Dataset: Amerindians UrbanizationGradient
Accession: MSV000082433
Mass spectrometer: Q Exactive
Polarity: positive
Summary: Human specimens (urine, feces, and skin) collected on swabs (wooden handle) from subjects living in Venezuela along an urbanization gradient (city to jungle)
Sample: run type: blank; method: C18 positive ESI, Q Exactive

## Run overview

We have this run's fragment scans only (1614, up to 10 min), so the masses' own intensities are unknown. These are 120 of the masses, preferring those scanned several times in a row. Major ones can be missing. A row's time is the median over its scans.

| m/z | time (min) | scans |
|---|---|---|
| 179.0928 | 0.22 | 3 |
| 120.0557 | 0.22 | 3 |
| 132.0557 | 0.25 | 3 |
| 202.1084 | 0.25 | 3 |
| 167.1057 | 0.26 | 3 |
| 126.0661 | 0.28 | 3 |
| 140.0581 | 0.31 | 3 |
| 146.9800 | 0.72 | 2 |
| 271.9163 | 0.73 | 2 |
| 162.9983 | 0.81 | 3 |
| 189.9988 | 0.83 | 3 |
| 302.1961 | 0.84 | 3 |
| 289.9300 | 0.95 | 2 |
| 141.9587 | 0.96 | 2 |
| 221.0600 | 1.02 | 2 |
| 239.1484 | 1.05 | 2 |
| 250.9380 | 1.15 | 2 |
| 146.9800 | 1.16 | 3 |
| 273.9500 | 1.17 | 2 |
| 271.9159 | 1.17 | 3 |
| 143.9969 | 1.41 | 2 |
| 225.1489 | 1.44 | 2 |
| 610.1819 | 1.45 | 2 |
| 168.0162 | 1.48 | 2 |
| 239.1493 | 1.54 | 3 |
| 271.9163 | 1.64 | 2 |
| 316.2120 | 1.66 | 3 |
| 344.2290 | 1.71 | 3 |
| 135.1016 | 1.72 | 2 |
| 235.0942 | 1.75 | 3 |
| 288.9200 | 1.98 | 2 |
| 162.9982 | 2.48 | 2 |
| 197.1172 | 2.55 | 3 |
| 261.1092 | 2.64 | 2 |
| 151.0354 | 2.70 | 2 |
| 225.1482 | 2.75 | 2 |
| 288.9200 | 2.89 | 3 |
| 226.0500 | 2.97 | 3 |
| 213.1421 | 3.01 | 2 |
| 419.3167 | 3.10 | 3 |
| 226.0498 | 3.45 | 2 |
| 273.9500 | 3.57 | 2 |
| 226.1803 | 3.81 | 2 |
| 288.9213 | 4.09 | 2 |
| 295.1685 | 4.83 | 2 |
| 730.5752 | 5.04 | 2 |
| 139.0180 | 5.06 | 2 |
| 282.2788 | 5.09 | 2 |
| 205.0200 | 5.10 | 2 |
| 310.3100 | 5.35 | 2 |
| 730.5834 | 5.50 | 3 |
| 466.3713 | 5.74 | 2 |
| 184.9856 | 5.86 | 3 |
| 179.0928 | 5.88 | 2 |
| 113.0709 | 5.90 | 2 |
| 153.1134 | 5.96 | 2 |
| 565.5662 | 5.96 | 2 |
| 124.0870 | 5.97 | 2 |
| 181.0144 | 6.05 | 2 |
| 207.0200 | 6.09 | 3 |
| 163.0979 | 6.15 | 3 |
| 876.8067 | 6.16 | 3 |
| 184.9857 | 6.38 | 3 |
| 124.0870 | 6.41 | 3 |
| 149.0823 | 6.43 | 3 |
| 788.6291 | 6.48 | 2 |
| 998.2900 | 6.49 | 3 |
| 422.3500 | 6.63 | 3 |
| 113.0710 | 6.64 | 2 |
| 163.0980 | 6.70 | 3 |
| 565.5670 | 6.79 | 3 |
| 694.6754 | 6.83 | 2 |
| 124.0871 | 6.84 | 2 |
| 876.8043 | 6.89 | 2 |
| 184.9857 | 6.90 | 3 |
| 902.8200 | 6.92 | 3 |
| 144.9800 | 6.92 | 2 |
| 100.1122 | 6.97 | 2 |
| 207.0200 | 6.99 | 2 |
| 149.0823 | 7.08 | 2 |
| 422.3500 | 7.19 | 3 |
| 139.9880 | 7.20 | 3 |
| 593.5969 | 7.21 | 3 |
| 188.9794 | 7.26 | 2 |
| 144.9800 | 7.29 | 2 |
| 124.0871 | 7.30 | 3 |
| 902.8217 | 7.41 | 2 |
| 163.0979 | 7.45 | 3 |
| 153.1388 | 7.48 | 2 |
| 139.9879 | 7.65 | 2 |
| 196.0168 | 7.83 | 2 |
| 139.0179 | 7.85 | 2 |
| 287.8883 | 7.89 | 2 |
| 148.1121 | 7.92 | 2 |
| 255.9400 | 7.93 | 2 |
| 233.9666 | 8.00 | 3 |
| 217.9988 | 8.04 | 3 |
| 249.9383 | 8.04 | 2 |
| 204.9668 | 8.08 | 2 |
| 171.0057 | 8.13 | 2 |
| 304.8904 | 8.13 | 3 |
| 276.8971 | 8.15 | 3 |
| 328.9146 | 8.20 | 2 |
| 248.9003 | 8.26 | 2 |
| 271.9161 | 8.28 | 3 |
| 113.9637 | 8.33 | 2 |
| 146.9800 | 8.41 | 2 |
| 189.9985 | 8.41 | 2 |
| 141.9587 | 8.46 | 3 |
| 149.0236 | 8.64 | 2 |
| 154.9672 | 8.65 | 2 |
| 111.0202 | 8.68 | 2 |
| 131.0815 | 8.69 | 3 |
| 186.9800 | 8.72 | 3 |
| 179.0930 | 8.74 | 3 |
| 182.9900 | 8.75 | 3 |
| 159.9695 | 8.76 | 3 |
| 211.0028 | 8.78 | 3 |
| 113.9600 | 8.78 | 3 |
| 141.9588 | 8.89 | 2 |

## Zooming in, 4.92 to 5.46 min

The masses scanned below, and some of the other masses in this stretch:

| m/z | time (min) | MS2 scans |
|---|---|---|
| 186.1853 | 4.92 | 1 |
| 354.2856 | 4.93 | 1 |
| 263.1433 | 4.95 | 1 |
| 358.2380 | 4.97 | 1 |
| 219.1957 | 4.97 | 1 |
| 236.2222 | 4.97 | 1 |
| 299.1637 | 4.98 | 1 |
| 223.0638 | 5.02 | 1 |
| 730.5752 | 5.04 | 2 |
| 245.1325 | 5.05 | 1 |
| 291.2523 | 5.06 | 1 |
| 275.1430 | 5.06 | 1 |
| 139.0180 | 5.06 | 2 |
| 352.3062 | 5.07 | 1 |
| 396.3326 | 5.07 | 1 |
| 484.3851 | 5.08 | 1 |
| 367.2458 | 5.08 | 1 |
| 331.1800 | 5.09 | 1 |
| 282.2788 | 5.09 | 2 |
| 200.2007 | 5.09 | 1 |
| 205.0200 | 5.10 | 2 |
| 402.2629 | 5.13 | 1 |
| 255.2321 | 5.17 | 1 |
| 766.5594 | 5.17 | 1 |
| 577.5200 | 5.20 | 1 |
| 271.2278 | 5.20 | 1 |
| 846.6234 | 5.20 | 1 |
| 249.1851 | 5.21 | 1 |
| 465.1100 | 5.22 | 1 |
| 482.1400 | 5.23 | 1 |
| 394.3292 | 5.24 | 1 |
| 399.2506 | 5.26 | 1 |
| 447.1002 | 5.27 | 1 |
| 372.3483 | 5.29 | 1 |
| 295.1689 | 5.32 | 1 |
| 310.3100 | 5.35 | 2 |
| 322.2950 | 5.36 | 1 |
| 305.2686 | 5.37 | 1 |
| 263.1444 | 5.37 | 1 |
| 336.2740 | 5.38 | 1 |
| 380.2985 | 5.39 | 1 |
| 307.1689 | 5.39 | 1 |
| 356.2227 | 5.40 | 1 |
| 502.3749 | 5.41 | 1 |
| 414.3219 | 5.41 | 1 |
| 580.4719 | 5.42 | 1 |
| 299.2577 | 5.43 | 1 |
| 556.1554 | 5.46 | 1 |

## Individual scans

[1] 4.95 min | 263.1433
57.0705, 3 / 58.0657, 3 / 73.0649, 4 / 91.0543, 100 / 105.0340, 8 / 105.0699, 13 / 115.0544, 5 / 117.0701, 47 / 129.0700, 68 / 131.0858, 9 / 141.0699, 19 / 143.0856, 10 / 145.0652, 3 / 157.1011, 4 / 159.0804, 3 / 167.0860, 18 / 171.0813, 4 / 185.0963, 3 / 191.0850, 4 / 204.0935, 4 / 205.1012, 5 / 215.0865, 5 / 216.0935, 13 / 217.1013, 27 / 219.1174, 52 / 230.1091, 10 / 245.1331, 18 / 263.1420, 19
The ion is C19H19O+. Confidence 1.00.
Assigned peaks:
  91.0543 C7H7+
  105.0340 C7H5O+
  105.0699 C8H9+
  115.0544 C9H7+
  117.0701 C9H9+
  129.0700 C10H9+
  131.0858 C10H11+
  141.0699 C11H9+
  143.0856 C11H11+
  167.0860 C13H11+ loss of C6H8O
  191.0850 C15H11+ loss of C4H8O
  205.1012 C16H13+ loss of C3H6O
  215.0865 C17H11+
  216.0935 C17H12+•
  217.1013 C17H13+ loss of C2H6O
  219.1174 C17H15+ loss of C2H4O
  245.1331 C19H17+ loss of H2O
  263.1420 C19H19O+ precursor

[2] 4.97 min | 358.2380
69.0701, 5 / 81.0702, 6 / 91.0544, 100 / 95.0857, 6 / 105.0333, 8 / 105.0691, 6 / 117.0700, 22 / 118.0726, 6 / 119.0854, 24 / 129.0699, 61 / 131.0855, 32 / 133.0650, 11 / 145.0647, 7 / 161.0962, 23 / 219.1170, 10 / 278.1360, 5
C22H32NO3+; most likely C22H28O3 as [M+NH4]+. No structure assigned. Confidence 0.86.
Assigned peaks:
  69.0701 C5H9+
  81.0702 C6H9+
  91.0544 C7H7+
  95.0857 C7H11+
  105.0333 C7H5O+
  105.0691 C8H9+
  117.0700 C9H9+
  119.0854 C9H11+
  129.0699 C10H9+
  131.0855 C10H11+
  133.0650 C9H9O+
  145.0647 C10H9O+
  161.0962 C11H13O+

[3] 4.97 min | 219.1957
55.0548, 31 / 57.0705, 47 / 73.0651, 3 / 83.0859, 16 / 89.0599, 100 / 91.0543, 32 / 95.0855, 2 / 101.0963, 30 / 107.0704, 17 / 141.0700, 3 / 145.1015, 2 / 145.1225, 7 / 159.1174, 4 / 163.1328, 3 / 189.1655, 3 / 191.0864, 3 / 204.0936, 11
Level 3: related to the [M+H]+ ion of Tetraethyleneglycol monobutyl ether, CCCCOCCOCCOCCOCCO, with -O2 (-31.9898 Da). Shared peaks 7, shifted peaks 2. Ion C12H27O3+, neutral C12H26O3. The formula is firmer than the structure.
Assigned peaks:
  55.0548 C4H7+
  57.0705 C4H9+
  73.0651 C4H9O+
  83.0859 C6H11+
  101.0963 C6H13O+
  107.0704 C4H11O3+
  145.1225 C8H17O2+ loss of C4H10O
  163.1328 C8H19O3+ loss of C4H8

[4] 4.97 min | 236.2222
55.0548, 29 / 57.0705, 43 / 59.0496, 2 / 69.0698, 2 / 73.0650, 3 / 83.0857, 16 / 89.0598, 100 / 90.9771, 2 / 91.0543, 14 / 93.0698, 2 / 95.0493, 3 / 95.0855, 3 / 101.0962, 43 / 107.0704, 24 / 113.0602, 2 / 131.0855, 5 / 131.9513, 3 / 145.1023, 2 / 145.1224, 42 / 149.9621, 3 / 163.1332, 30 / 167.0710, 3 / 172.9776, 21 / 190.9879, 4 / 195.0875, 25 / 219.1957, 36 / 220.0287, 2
Elutes with scan 3, and together they fit one molecule, C12H26O3, as [M+H]+ there and [M+NH4]+ here. Likely 1-[2-(2-butoxyethoxy)ethoxy]butane, CCCCOCCOCCOCCCC (C12H26O3, [M+NH4]+). Confidence 0.75.
Ranked candidates for C12H26O3 [M+NH4]+:
  1-[2-(2-butoxyethoxy)ethoxy]butane, CCCCOCCOCCOCCCC (75%)
  something else (25%)
Assigned peaks:
  55.0548 C4H7+
  57.0705 C4H9+
  83.0857 C6H11+
  101.0962 C6H13O+
  107.0704 C4H11O3+
  163.1332 C8H19O3+ loss of C4H11N
  219.1957 C12H27O3+ loss of NH3

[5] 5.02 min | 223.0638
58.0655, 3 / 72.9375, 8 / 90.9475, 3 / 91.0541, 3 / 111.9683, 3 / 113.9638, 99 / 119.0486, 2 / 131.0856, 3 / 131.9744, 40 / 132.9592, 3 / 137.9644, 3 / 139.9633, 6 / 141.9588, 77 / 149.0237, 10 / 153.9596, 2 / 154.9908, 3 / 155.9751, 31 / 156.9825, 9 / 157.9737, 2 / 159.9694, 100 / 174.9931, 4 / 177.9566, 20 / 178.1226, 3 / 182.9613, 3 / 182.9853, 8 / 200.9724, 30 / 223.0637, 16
Reads as inorganic or metal-containing ion. A better scan would help confirm this. Confidence 0.78.

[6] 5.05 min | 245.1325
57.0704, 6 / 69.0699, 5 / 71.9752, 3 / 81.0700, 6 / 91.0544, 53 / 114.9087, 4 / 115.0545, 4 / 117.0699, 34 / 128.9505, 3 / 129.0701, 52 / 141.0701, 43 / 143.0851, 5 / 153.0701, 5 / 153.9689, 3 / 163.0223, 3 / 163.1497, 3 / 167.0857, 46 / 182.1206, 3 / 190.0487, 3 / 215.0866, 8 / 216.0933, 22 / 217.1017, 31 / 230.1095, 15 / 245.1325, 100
The ion is C19H17+. Confidence 1.00.
Assigned peaks:
  57.0704 C4H9+
  69.0699 C5H9+
  81.0700 C6H9+
  91.0544 C7H7+
  115.0545 C9H7+
  117.0699 C9H9+
  129.0701 C10H9+
  141.0701 C11H9+
  143.0851 C11H11+
  153.0701 C12H9+ loss of C7H8
  167.0857 C13H11+ loss of C6H6
  215.0866 C17H11+ loss of C2H6
  216.0933 C17H12+•
  217.1017 C17H13+ loss of C2H4
  230.1095 C18H14+•
  245.1325 C19H17+ precursor

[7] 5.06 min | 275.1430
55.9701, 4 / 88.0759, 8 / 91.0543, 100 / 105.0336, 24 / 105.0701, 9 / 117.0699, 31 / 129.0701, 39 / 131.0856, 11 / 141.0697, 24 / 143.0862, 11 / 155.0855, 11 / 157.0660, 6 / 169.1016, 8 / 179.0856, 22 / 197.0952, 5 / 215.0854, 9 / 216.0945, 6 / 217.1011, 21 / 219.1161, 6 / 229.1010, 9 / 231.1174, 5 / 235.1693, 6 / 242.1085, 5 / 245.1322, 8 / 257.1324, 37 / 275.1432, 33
C20H19O+; most likely C20H18O as [M+H]+. No structure assigned. Confidence 0.74.
Assigned peaks:
  91.0543 C7H7+
  105.0336 C7H5O+
  105.0701 C8H9+
  117.0699 C9H9+
  129.0701 C10H9+
  131.0856 C10H11+
  141.0697 C11H9+
  143.0862 C11H11+
  155.0855 C12H11+
  169.1016 C13H13+
  179.0856 C14H11+ loss of C6H8O
  215.0854 C17H11+ loss of C3H8O
  217.1011 C17H13+ loss of C3H6O
  219.1161 C17H15+ loss of C3H4O
  229.1010 C18H13+ loss of C2H6O
  231.1174 C18H15+ loss of C2H4O
  245.1322 C19H17+ loss of CH2O
  257.1324 C20H17+ loss of H2O
  275.1432 C20H19O+ precursor

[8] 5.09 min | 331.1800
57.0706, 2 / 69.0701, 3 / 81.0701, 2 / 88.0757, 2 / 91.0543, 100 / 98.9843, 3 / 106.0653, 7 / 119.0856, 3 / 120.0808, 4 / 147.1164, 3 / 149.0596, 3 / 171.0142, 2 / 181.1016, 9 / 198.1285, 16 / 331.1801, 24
C22H23N2O+; most likely C22H22N2O as [M+H]+. No structure assigned. Confidence 0.95.
Assigned peaks:
  91.0543 C7H7+
  106.0653 C7H8N+
  181.1016 C14H13+
  198.1285 C14H16N+
  331.1801 C22H23N2O+ precursor

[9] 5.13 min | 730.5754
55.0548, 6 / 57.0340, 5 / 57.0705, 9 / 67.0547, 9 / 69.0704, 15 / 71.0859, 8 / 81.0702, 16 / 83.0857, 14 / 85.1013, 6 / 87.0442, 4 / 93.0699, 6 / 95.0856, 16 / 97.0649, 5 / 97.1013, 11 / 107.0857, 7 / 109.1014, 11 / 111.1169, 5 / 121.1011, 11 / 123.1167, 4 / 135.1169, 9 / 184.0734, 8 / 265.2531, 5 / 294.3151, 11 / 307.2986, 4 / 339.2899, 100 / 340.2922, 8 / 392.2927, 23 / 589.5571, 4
The ion is C41H81NO7P+. Confidence 1.00.
Assigned peaks:
  55.0548 C4H7+
  57.0340 C3H5O+
  57.0705 C4H9+
  67.0547 C5H7+
  69.0704 C5H9+
  71.0859 C5H11+
  81.0702 C6H9+
  83.0857 C6H11+
  85.1013 C6H13+
  87.0442 C4H7O2+
  93.0699 C7H9+
  95.0856 C7H11+
  97.0649 C6H9O+
  97.1013 C7H13+
  107.0857 C8H11+
  109.1014 C8H13+
  111.1169 C8H15+
  121.1011 C9H13+
  123.1167 C9H15+
  135.1169 C10H15+
  184.0734 C5H15NO4P+
  265.2531 C18H33O+
  294.3151 C20H40N+
  307.2986 C21H39O+
  339.2899 C21H39O3+
  392.2927 C20H43NO4P+
  589.5571 C39H73O3+

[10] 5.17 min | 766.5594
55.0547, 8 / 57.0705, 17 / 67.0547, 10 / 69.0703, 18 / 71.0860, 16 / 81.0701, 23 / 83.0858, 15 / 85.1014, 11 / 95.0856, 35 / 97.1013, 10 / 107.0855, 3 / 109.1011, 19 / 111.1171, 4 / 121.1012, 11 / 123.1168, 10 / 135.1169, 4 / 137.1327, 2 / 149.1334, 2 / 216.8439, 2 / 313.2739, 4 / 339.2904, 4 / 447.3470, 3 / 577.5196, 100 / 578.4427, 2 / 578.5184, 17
[M+NH4]+ of PG 34:1, C40H77O10P (rule-based lipid annotation).
Assigned peaks:
  55.0547 C4H7+
  57.0705 C4H9+
  67.0547 C5H7+
  69.0703 C5H9+
  71.0860 C5H11+
  81.0701 C6H9+
  83.0858 C6H11+
  85.1014 C6H13+
  95.0856 C7H11+
  97.1013 C7H13+
  109.1011 C8H13+
  121.1012 C9H13+
  123.1168 C9H15+
  577.5196 C37H69O4+

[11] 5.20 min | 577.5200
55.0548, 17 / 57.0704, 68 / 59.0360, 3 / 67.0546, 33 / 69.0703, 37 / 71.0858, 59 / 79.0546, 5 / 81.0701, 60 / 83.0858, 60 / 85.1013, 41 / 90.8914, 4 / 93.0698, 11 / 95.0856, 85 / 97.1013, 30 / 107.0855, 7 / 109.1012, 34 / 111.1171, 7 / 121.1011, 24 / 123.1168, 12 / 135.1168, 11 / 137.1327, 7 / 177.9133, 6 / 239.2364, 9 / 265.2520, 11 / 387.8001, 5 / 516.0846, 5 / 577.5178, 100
The ion is C37H69O4+. Confidence 1.00. Likely class: Glycerolipids.
Assigned peaks:
  55.0548 C4H7+
  57.0704 C4H9+
  67.0546 C5H7+
  69.0703 C5H9+
  71.0858 C5H11+
  79.0546 C6H7+
  81.0701 C6H9+
  83.0858 C6H11+
  85.1013 C6H13+
  93.0698 C7H9+
  95.0856 C7H11+
  97.1013 C7H13+
  107.0855 C8H11+
  109.1012 C8H13+
  111.1171 C8H15+
  121.1011 C9H13+
  123.1168 C9H15+
  135.1168 C10H15+
  137.1327 C10H17+
  239.2364 C16H31O+
  265.2520 C18H33O+
  577.5178 C37H69O4+ precursor

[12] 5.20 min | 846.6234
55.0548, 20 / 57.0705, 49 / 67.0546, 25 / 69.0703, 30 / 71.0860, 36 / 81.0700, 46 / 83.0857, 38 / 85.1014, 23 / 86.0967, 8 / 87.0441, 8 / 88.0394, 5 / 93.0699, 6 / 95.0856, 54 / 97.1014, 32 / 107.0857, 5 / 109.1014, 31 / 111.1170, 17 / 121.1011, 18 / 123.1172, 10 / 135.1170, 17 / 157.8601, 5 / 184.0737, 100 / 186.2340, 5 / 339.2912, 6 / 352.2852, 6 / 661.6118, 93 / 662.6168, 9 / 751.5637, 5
[M+H]+ of PS 40:1, C46H88NO10P (rule-based lipid annotation).
Assigned peaks:
  55.0548 C4H7+
  57.0705 C4H9+
  67.0546 C5H7+
  69.0703 C5H9+
  71.0860 C5H11+
  81.0700 C6H9+
  83.0857 C6H11+
  85.1014 C6H13+
  87.0441 C4H7O2+
  88.0394 C3H6NO2+
  93.0699 C7H9+
  95.0856 C7H11+
  97.1014 C7H13+
  107.0857 C8H11+
  109.1014 C8H13+
  111.1170 C8H15+
  121.1011 C9H13+
  123.1172 C9H15+
  135.1170 C10H15+
  339.2912 C21H39O3+
  352.2852 C21H38NO3+
  661.6118 C43H81O4+
  751.5637 C44H80O7P+

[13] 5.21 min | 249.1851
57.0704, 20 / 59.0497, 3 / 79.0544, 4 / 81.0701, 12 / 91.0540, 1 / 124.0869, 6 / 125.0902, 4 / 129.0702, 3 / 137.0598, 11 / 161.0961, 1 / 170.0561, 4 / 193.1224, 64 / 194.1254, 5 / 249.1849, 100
C16H25O2+; most likely C16H24O2 as [M+H]+. No structure assigned. Confidence 0.97.
Ranked candidates for C16H24O2 [M+H]+:
  3',5'-Bis(tert-butyl)-4'-hydroxyacetophenone, CC(=O)c1cc(C(C)(C)C)c(O)c(C(C)(C)C)c1 (36%)
  something else (64%)
Assigned peaks:
  57.0704 C4H9+
  59.0497 C3H7O+
  79.0544 C6H7+
  81.0701 C6H9+
  129.0702 C10H9+
  137.0598 C8H9O2+
  193.1224 C12H17O2+ loss of C4H8
  249.1849 C16H25O2+ precursor

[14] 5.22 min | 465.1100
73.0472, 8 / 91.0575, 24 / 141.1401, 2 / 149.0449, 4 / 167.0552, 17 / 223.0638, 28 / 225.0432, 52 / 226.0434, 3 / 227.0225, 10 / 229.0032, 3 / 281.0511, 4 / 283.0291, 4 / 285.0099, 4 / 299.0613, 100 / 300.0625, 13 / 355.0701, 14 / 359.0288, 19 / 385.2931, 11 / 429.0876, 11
Reads as siloxane background ion. Confidence 0.95.

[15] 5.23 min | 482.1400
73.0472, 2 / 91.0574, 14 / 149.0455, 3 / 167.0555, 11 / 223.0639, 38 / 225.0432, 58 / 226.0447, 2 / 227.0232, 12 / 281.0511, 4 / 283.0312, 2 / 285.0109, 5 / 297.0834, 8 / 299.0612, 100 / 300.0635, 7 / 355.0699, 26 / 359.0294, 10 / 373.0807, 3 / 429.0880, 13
Reads as siloxane background ion. Confidence 0.95.

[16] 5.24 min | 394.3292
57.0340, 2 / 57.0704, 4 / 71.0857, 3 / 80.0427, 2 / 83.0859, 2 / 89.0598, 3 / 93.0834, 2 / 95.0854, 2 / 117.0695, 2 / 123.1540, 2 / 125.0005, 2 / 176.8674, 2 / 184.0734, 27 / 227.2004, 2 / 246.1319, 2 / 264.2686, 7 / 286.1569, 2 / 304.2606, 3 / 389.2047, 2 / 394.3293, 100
By mass alone: 117.0695 C9H9+, 95.0854 C7H11+, 89.0598 C4H9O2+, 83.0859 C6H11+, 71.0857 C5H11+, 57.0704 C4H9+, 57.0340 C3H5O+.

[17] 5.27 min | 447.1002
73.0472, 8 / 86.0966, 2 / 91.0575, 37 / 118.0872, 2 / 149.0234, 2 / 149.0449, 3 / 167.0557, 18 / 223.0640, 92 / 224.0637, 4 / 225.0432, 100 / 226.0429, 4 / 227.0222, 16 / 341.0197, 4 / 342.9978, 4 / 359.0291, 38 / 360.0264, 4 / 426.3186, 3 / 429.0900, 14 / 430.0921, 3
Reads as siloxane background ion. Confidence 0.95.

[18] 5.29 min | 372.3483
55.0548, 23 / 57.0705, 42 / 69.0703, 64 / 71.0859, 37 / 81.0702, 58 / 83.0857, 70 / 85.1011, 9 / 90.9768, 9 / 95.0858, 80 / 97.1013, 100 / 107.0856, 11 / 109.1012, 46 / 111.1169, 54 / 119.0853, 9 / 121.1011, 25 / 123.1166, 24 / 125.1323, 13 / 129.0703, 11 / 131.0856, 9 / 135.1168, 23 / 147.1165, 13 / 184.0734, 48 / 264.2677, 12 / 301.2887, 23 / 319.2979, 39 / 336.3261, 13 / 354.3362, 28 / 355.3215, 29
Formula C22H45NO3 ([M+H]+), rings plus double bonds: 1. No structure assigned.
Assigned peaks:
  55.0548 C4H7+
  57.0705 C4H9+
  69.0703 C5H9+
  71.0859 C5H11+
  81.0702 C6H9+
  83.0857 C6H11+
  85.1011 C6H13+
  95.0858 C7H11+
  97.1013 C7H13+
  107.0856 C8H11+
  109.1012 C8H13+
  111.1169 C8H15+
  119.0853 C9H11+
  121.1011 C9H13+
  123.1166 C9H15+
  125.1323 C9H17+
  131.0856 C10H11+
  135.1168 C10H15+
  147.1165 C11H15+
  301.2887 C22H37+
  336.3261 C22H42NO+ loss of 2 H2O
  354.3362 C22H44NO2+ loss of H2O
  355.3215 C22H43O3+ loss of NH3

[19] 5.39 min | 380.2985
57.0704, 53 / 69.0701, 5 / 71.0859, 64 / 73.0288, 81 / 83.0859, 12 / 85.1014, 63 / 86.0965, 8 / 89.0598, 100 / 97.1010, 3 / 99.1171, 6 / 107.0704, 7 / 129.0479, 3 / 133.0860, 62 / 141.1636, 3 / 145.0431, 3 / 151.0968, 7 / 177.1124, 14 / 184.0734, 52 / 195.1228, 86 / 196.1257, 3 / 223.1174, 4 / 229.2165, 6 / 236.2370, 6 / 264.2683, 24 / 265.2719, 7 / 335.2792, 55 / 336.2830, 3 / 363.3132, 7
By mass alone: 107.0704 C4H11O3+, 99.1171 C7H15+, 89.0598 C4H9O2+, 86.0965 C5H12N+, 85.1014 C6H13+, 83.0859 C6H11+, 73.0288 C3H5O2+, 71.0859 C5H11+, 69.0701 C5H9+, 57.0704 C4H9+. Possible markers: 89.0598 (polyethylene glycol unit).

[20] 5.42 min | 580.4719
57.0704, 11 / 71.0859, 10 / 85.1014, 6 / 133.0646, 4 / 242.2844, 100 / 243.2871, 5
Ranked ion formulas (unconfirmed): C38H62NO3+, score 0.79. Under C38H62NO3+: fragment formulas: 242.2844 C16H36N+, 133.0646 C9H9O+, 85.1014 C6H13+, 71.0859 C5H11+, 57.0704 C4H9+.

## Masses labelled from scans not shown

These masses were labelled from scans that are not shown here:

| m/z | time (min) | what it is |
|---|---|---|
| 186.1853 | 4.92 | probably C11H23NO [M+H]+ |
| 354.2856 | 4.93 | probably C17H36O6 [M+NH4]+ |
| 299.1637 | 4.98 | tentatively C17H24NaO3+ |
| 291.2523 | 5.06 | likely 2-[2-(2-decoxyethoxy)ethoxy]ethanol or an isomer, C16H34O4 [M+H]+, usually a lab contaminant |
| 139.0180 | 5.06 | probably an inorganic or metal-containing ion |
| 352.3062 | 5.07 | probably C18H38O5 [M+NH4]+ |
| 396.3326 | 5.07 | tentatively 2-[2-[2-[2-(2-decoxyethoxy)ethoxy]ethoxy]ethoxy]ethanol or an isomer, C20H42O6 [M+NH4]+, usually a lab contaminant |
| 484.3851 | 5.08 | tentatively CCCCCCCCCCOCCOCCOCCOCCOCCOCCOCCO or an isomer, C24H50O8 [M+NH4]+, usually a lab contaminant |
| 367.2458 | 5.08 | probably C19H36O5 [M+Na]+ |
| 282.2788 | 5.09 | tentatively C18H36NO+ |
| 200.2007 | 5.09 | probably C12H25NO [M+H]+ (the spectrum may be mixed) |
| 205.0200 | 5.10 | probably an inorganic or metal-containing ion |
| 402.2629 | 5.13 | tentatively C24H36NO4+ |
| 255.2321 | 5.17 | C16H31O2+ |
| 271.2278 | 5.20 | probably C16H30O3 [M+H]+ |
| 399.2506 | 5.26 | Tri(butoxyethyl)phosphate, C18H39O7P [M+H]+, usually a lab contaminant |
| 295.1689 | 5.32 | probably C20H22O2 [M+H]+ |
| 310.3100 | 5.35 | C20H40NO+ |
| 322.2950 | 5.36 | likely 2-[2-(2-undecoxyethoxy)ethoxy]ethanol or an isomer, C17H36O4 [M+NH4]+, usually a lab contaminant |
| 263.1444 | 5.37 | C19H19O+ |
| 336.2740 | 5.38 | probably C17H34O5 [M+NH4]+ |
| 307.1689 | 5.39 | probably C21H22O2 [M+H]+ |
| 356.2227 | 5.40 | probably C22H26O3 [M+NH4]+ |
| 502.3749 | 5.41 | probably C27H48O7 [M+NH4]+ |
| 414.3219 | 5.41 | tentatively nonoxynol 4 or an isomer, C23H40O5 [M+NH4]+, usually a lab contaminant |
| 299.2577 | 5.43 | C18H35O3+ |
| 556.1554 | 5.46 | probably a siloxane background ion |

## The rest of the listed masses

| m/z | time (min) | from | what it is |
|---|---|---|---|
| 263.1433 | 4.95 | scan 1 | C19H19O+ |
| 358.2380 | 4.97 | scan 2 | probably C22H28O3 [M+NH4]+ |
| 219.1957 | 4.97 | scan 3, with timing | probably [M+H]+ of the molecule that gives 236.2222 (likely 1-[2-(2-butoxyethoxy)ethoxy]butane), usually a lab contaminant |
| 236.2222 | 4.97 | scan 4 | likely 1-[2-(2-butoxyethoxy)ethoxy]butane, C12H26O3 [M+NH4]+, usually a lab contaminant |
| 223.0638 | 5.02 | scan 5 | probably an inorganic or metal-containing ion |
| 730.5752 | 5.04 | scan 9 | C41H81NO7P+ |
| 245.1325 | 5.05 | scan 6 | C19H17+ |
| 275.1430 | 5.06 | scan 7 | probably C20H18O [M+H]+ |
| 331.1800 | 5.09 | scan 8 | probably C22H22N2O [M+H]+ |
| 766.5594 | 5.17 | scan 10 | PG 34:1 or its isomer BMP, C40H77O10P [M+NH4]+ |
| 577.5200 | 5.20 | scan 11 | C37H69O4+ |
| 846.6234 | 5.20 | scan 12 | PS 40:1, C46H88NO10P [M+H]+ |
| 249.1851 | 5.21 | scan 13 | probably C16H24O2 [M+H]+ |
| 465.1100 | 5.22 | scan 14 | probably a siloxane background ion |
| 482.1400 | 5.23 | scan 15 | probably a siloxane background ion |
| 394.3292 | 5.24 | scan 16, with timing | probably [M+Na]+ of the molecule that gives 372.3483 (C22H45NO3) |
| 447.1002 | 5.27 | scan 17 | probably a siloxane background ion |
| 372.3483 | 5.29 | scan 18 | probably C22H45NO3 [M+H]+ |
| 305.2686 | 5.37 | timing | probably [M+H]+ of the molecule that gives 322.2950 (likely 2-[2-(2-undecoxyethoxy)ethoxy]ethanol or an isomer), usually a lab contaminant |
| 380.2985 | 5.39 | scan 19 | unassigned |
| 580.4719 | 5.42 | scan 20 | unassigned |

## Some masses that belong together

- At 4.97 min, 2 masses probably come from one molecule, likely 1-[2-(2-butoxyethoxy)ethoxy]butane (C12H26O3), usually a lab contaminant: 236.2222 [M+NH4]+ and 219.1957 [M+H]+.
- At 5.29 min, 2 masses probably come from one molecule, C22H45NO3: 372.3483 [M+H]+ and 394.3292 [M+Na]+.
- At 5.36 min, 2 masses probably come from one molecule, likely 2-[2-(2-undecoxyethoxy)ethoxy]ethanol or an isomer (C17H36O4), usually a lab contaminant: 322.2950 [M+NH4]+ and 305.2686 [M+H]+.